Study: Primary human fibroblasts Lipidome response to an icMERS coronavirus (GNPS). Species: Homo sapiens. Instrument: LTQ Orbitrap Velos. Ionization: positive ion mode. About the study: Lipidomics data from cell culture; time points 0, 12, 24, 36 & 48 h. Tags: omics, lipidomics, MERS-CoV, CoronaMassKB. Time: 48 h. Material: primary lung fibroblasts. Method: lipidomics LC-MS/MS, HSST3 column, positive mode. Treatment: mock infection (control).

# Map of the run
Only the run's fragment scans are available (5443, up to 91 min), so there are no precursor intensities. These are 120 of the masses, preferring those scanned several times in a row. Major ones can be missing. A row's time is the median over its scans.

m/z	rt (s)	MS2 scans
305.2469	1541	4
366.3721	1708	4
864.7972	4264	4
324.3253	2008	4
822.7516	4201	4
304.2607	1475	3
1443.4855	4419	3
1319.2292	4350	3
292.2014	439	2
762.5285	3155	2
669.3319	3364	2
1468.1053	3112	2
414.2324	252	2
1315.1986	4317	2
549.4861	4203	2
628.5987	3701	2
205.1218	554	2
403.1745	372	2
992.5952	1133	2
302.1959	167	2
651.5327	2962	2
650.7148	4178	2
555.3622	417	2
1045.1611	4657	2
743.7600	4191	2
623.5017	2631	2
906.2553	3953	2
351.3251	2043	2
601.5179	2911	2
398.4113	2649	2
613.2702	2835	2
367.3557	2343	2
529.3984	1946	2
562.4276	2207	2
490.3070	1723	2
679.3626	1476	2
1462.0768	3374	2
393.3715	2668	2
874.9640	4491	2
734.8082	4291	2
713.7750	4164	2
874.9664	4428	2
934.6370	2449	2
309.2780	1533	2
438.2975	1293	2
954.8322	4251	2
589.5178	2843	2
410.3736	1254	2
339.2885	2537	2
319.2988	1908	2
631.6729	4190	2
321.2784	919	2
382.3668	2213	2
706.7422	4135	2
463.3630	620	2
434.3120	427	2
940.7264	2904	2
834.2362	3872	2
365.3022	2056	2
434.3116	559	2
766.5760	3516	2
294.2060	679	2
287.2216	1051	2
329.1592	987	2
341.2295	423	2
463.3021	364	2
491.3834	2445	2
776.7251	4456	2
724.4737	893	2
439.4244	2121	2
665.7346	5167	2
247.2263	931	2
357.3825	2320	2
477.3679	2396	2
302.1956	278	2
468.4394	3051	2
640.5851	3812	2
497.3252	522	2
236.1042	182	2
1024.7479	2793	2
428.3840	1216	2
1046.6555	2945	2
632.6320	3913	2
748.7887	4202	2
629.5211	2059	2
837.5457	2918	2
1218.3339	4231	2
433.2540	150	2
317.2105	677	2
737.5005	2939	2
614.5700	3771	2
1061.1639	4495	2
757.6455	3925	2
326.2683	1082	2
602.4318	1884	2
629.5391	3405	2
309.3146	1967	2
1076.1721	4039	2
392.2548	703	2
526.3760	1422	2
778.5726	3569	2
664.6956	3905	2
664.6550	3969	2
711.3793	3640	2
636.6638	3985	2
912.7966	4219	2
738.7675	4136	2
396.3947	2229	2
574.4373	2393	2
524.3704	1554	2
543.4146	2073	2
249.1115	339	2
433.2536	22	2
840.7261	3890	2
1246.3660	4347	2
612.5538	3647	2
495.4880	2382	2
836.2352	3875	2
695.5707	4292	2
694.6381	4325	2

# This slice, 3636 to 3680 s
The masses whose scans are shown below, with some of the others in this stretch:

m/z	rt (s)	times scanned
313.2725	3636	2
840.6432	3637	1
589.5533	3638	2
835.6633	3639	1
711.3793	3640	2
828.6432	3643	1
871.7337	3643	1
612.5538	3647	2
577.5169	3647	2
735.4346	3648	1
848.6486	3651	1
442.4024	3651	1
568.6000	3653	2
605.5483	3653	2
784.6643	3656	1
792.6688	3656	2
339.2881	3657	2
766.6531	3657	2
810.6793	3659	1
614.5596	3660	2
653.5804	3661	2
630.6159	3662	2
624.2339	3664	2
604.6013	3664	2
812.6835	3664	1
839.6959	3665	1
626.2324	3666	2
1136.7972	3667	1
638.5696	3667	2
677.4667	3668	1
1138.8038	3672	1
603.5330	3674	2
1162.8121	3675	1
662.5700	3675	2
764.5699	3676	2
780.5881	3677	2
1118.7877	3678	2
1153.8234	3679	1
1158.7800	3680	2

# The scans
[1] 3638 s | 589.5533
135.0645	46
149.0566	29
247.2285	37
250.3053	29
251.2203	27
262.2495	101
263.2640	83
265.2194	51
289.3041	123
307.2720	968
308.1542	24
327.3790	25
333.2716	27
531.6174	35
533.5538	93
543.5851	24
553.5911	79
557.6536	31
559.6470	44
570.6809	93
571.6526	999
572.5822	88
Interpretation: The ion is C39H73O3+. A better scan would help confirm this. Some main peaks are unassigned, so the spectrum may be mixed.

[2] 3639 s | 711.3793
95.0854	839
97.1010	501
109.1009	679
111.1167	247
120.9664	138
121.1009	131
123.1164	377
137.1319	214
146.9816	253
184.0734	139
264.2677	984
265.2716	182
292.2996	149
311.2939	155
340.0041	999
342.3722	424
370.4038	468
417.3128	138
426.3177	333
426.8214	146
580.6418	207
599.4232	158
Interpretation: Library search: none. No formula scored well. Small ions: 137.1319 C10H17+, 123.1164 C9H15+, 121.1009 C9H13+, 111.1167 C8H15+, 109.1009 C8H13+, 97.1010 C7H13+, 95.0854 C7H11+.

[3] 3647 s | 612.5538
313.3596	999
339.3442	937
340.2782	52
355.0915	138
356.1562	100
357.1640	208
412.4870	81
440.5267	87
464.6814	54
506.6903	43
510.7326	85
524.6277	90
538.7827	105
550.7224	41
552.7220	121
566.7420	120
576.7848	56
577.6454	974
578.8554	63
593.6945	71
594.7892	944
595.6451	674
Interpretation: Ion formula probably C37H74NO5+. Some main peaks are unassigned, so the spectrum may be mixed.

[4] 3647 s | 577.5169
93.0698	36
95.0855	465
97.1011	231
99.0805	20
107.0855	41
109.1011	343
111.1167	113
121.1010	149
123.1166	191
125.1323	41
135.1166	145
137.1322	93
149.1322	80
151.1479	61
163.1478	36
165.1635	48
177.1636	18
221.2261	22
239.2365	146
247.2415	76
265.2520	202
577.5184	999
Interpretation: The ion is C37H69O4+. (p = 1.00).
Assigned peaks:
93.0698 = C7H9+
95.0855 = C7H11+
97.1011 = C7H13+
99.0805 = C6H11O+
107.0855 = C8H11+
109.1011 = C8H13+
111.1167 = C8H15+
121.1010 = C9H13+
123.1166 = C9H15+
125.1323 = C9H17+
135.1166 = C10H15+
137.1322 = C10H17+
149.1322 = C11H17+
151.1479 = C11H19+
163.1478 = C12H19+
165.1635 = C12H21+
221.2261 = C16H29+
239.2365 = C16H31O+
247.2415 = C18H31+
265.2520 = C18H33O+
577.5184 = C37H69O4+ precursor

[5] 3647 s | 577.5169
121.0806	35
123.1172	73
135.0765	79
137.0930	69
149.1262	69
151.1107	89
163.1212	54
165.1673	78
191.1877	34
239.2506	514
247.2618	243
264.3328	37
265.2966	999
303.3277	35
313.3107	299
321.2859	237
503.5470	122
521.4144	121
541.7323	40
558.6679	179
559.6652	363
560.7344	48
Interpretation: The ion is C37H69O4+. A better scan would help confirm this. Some main peaks are unassigned, so the spectrum may be mixed.

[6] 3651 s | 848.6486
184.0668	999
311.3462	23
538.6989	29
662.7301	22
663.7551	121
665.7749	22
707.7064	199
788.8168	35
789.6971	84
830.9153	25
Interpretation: Ion formula probably C50H91NO7P+. A better scan would help confirm this. Some main peaks are unassigned, so the spectrum may be mixed.

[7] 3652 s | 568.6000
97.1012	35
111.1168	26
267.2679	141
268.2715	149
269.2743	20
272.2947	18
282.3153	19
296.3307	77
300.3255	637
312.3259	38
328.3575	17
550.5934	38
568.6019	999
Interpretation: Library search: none. Formula candidates: C37H78NO2+ 0.87. Top candidate: [M+H]+ of C37H77NO2. Under C37H78NO2+: assigned ions: 550.5934 C37H76NO+, 312.3259 C20H42NO+, 300.3255 C19H42NO+, 296.3307 C20H42N+, 267.2679 C18H35O+, 111.1168 C8H15+, 97.1012 C7H13+.

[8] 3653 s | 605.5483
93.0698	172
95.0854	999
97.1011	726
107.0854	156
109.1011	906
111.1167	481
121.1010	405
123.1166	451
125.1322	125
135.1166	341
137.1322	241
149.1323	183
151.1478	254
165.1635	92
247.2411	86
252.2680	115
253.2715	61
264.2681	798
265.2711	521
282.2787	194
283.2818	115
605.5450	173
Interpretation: Likely formula C39H74O5 ([M+H-H2O]+, ion C39H73O4+). (p = 0.91).
Assigned peaks:
93.0698 = C7H9+
95.0854 = C7H11+
97.1011 = C7H13+
107.0854 = C8H11+
109.1011 = C8H13+
111.1167 = C8H15+
121.1010 = C9H13+
123.1166 = C9H15+
125.1322 = C9H17+
135.1166 = C10H15+
137.1322 = C10H17+
149.1323 = C11H17+
151.1478 = C11H19+
165.1635 = C12H21+
247.2411 = C18H31+
605.5450 = C39H73O4+ precursor

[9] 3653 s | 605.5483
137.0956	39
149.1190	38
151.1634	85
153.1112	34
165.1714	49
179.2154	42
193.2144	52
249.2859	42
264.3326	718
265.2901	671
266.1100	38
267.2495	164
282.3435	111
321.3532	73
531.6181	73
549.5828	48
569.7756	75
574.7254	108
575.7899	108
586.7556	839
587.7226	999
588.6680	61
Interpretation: The ion is C39H73O4+. A better scan would help confirm this. Some main peaks are unassigned, so the spectrum may be mixed.

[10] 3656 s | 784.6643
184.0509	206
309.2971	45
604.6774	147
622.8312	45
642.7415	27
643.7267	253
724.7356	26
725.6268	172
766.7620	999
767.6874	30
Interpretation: Ion formula probably C46H90NO8+. Another ion of the same compound would help confirm this. Some main peaks are unassigned, so the spectrum may be mixed.

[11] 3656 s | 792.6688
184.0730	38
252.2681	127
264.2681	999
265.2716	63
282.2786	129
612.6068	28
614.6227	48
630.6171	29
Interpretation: Tentatively the lipid HexCer 42:2;O2 (C48H91NO8, [M+H-H2O]+). (p = 0.58).
Assigned peaks:
252.2681 = C17H34N+
264.2681 = C18H34N+
282.2786 = C18H36NO+
614.6227 = C42H80NO+

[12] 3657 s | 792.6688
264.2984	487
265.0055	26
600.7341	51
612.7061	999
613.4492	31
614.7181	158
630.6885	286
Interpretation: The ion is C48H90NO7+. A better scan would help confirm this. Some main peaks are unassigned, so the spectrum may be mixed.

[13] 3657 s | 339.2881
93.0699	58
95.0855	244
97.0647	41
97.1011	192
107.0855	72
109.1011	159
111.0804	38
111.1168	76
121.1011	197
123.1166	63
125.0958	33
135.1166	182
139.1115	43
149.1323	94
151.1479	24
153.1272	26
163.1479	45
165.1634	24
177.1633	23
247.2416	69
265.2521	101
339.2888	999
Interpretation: Likely formula C21H40O4 ([M+H-H2O]+, ion C21H39O3+). (p = 0.84).
Assigned peaks:
93.0699 = C7H9+
95.0855 = C7H11+
97.0647 = C6H9O+
97.1011 = C7H13+
107.0855 = C8H11+
109.1011 = C8H13+
111.0804 = C7H11O+
111.1168 = C8H15+
121.1011 = C9H13+
123.1166 = C9H15+
125.0958 = C8H13O+
135.1166 = C10H15+
139.1115 = C9H15O+
149.1323 = C11H17+
151.1479 = C11H19+
153.1272 = C10H17O+
163.1479 = C12H19+
165.1634 = C12H21+
177.1633 = C13H21+
247.2416 = C18H31+
265.2521 = C18H33O+
339.2888 = C21H39O3+ precursor

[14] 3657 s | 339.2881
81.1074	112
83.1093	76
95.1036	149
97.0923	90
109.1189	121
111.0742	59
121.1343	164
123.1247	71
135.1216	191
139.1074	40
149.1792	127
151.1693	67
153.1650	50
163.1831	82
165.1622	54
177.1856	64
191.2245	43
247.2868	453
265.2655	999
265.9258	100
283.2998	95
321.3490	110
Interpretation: Ion formula probably C21H39O3+. Some main peaks are unassigned, so the spectrum may be mixed.

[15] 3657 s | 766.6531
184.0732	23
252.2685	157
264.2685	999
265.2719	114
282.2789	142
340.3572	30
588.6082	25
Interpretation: Likely formula C46H89NO8 ([M+H-H2O]+, ion C46H88NO7+). (p = 0.98).
Assigned peaks:
252.2685 = C17H34N+
264.2685 = C18H34N+
282.2789 = C18H36NO+

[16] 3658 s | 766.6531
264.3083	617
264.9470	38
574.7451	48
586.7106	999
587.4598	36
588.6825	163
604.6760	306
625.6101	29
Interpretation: The ion is C46H88NO7+. A better scan would help confirm this. Some main peaks are unassigned, so the spectrum may be mixed.

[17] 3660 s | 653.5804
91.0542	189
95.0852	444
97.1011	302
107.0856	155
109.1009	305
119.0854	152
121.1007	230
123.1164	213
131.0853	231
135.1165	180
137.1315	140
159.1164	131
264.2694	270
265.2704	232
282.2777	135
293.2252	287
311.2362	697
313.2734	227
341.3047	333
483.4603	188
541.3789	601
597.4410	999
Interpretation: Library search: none. No formula scored well. Small ions: 159.1164 C12H15+, 137.1315 C10H17+, 135.1165 C10H15+, 131.0853 C10H11+, 123.1164 C9H15+, 121.1007 C9H13+, 119.0854 C9H11+, 109.1009 C8H13+, 107.0856 C8H11+, 97.1011 C7H13+, 95.0852 C7H11+, 91.0542 C7H7+.

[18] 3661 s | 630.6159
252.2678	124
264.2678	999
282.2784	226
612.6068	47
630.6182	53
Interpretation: Fragments are those of a ceramide. Mass fits Cer 18:1;O2/24:1, C42H81NO3, as [M+H-H2O]+. Double-bond positions are not determined.
Assigned peaks:
252.2678 = C17H34N+
264.2678 = C18H34N+
282.2784 = C18H36NO+
612.6068 = C42H78NO+
630.6182 = C42H80NO2+ precursor

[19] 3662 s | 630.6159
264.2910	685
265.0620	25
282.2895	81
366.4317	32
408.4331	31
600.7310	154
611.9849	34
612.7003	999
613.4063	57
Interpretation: The ion is C42H80NO2+. A better scan would help confirm this. Some main peaks are unassigned, so the spectrum may be mixed.

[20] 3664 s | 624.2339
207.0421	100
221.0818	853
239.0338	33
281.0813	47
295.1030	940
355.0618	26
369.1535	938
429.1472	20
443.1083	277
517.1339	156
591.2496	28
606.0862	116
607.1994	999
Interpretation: Likely siloxane background ion. A better scan would help confirm this. (p = 0.93)

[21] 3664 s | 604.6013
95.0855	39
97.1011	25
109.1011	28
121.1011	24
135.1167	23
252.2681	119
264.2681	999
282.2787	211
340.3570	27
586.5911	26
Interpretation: Lipid: Cer 18:1;O2/22:0 (C40H79NO3, [M+H-H2O]+).
Assigned peaks:
252.2681 = C17H34N+
264.2681 = C18H34N+
282.2787 = C18H36NO+

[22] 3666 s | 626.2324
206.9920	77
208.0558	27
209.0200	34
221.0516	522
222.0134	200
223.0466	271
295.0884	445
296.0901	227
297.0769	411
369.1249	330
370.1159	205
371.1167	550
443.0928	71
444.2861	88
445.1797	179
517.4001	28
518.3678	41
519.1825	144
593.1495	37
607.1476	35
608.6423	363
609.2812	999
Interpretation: Likely siloxane background ion. A better scan would help confirm this. (p = 0.93)

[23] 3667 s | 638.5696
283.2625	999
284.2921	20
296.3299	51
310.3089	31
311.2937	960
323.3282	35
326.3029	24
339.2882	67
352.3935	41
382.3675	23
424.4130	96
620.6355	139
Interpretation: Ion formula probably C39H76NO5+. A better scan would help confirm this. (p = 0.73).
Assigned peaks:
283.2625 = C18H35O2+
296.3299 = C20H42N+
311.2937 = C20H39O2+
339.2882 = C21H39O3+
352.3935 = C24H50N+
424.4130 = C27H54NO2+

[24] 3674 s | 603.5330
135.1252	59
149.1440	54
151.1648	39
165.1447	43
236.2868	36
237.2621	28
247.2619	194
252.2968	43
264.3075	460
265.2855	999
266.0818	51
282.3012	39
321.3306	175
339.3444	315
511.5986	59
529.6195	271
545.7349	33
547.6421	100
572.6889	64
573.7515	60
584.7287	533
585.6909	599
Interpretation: The ion is C39H71O4+. A better scan would help confirm this. Some main peaks are unassigned, so the spectrum may be mixed.

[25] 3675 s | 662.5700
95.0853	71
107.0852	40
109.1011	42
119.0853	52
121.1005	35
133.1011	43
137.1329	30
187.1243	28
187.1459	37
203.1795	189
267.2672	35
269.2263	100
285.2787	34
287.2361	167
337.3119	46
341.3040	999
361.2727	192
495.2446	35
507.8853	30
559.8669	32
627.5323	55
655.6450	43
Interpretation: Fragments are those of a diacylglycerol. Mass fits DG 18:0_20:4, C41H72O5, as [M+NH4]+.
Assigned peaks:
95.0853 = C7H11+
107.0852 = C8H11+
109.1011 = C8H13+
119.0853 = C9H11+
133.1011 = C10H13+
203.1795 = C15H23+
269.2263 = C20H29+
287.2361 = C20H31O+
341.3040 = C21H41O3+
361.2727 = C23H37O3+
627.5323 = C41H71O4+

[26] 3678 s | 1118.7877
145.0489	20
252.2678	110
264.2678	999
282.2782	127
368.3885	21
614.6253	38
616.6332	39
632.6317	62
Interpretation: Tentatively CCCCCCCCCCCCCC=CC(O)C(COC1OC(CO)C(OC2OC(CO)C(OC3OC(CO)C(O)C(O)C3O)C(O)C2O)C(O)C1O)NC(=O)CCCCCCCCCCCCCCCCCCCCCCC or a related isomer (C60H113NO18, [M+H-H2O]+). (p = 0.53).
Candidates for C60H113NO18 [M+H-H2O]+, with the chance of each:
CCCCCCCCCCCCCC=CC(O)C(COC1OC(CO)C(OC2OC(CO)C(OC3OC(CO)C(O)C(O)C3O)C(O)C2O)C(O)C1O)NC(=O)CCCCCCCCCCCCCCCCCCCCCCC (15%)
CCCCCCCCCCCCCC=CC(O)C(COC1OC(CO)C(O)C(OC2OC(CO)C(O)C(O)C2O)C1OC1OC(CO)C(O)C(O)C1O)NC(=O)CCCCCCCCCCCCCCCCCCCCCCC (7%)
CCCCCCCCCCCCCC=CC(O)C(COC1OC(COC2OC(CO)C(OC3OC(CO)C(O)C(O)C3O)C(O)C2O)C(O)C(O)C1O)NC(=O)CCCCCCCCCCCCCCCCCCCCCCC (6%)
iGb3Cer d18:1/24:0, CCCCCCCCCCCCCC=CC(O)C(COC1OC(CO)C(OC2OC(CO)C(O)C(OC3OC(CO)C(O)C(O)C3O)C2O)C(O)C1O)NC(=O)CCCCCCCCCCCCCCCCCCCCCCC (6%)
something else (66%)
Assigned peaks:
252.2678 = C17H34N+
264.2678 = C18H34N+
282.2782 = C18H36NO+
632.6317 = C42H82NO2+

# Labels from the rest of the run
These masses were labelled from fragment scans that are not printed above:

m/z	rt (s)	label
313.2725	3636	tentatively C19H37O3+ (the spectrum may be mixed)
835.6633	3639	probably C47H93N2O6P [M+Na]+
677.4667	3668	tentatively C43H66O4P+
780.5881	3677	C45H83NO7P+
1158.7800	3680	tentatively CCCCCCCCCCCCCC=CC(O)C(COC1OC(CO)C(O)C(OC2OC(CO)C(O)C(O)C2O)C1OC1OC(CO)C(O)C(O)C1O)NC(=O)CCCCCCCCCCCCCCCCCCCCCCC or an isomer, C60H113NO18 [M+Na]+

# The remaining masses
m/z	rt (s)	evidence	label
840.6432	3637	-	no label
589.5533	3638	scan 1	probably C39H73O3+ (the spectrum may be mixed)
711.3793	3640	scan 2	no label
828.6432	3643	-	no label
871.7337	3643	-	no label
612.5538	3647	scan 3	tentatively C37H74NO5+ (the spectrum may be mixed)
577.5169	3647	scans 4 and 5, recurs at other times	C37H69O4+ (perhaps background, or a peak's tail)
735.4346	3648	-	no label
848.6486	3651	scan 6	tentatively C50H91NO7P+ (the spectrum may be mixed)
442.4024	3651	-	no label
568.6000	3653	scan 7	no label
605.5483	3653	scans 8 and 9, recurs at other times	probably C39H74O5 [M+H-H2O]+ (perhaps background, or a peak's tail)
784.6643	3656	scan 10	tentatively C46H90NO8+ (the spectrum may be mixed)
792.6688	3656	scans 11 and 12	tentatively HexCer 42:2;O2, C48H91NO8 [M+H-H2O]+
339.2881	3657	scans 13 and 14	probably C21H40O4 [M+H-H2O]+
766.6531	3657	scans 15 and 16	probably C46H89NO8 [M+H-H2O]+
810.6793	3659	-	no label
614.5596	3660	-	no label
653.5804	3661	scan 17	no label
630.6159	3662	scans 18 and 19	Cer 18:1;O2/24:1, C42H81NO3 [M+H-H2O]+
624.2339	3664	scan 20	probably a siloxane background ion
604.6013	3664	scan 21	Cer 18:1;O2/22:0, C40H79NO3 [M+H-H2O]+
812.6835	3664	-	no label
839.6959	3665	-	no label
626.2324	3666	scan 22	probably a siloxane background ion
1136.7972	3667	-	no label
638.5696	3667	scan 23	tentatively C39H76NO5+
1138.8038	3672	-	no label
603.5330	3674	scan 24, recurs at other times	probably C39H71O4+ (the spectrum may be mixed) (perhaps background, or a peak's tail)
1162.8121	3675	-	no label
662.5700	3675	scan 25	DG 18:0_20:4, C41H72O5 [M+NH4]+
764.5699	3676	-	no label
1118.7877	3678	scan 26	tentatively CCCCCCCCCCCCCC=CC(O)C(COC1OC(CO)C(OC2OC(CO)C(OC3OC(CO)C(O)C(O)C3O)C(O)C2O)C(O)C1O)NC(=O)CCCCCCCCCCCCCCCCCCCCCCC or an isomer, C60H113NO18 [M+H-H2O]+
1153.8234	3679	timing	probably [M+NH4]+ of the molecule that gives 1158.7800 (C60H113NO18)

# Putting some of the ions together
- At 3680 s, 2 masses probably come from one molecule, tentatively CCCCCCCCCCCCCC=CC(O)C(COC1OC(CO)C(O)C(OC2OC(CO)C(O)C(O)C2O)C1OC1OC(CO)C(O)C(O)C1O)NC(=O)CCCCCCCCCCCCCCCCCCCCCCC or an isomer (C60H113NO18): 1158.7800 [M+Na]+ and 1153.8234 [M+NH4]+.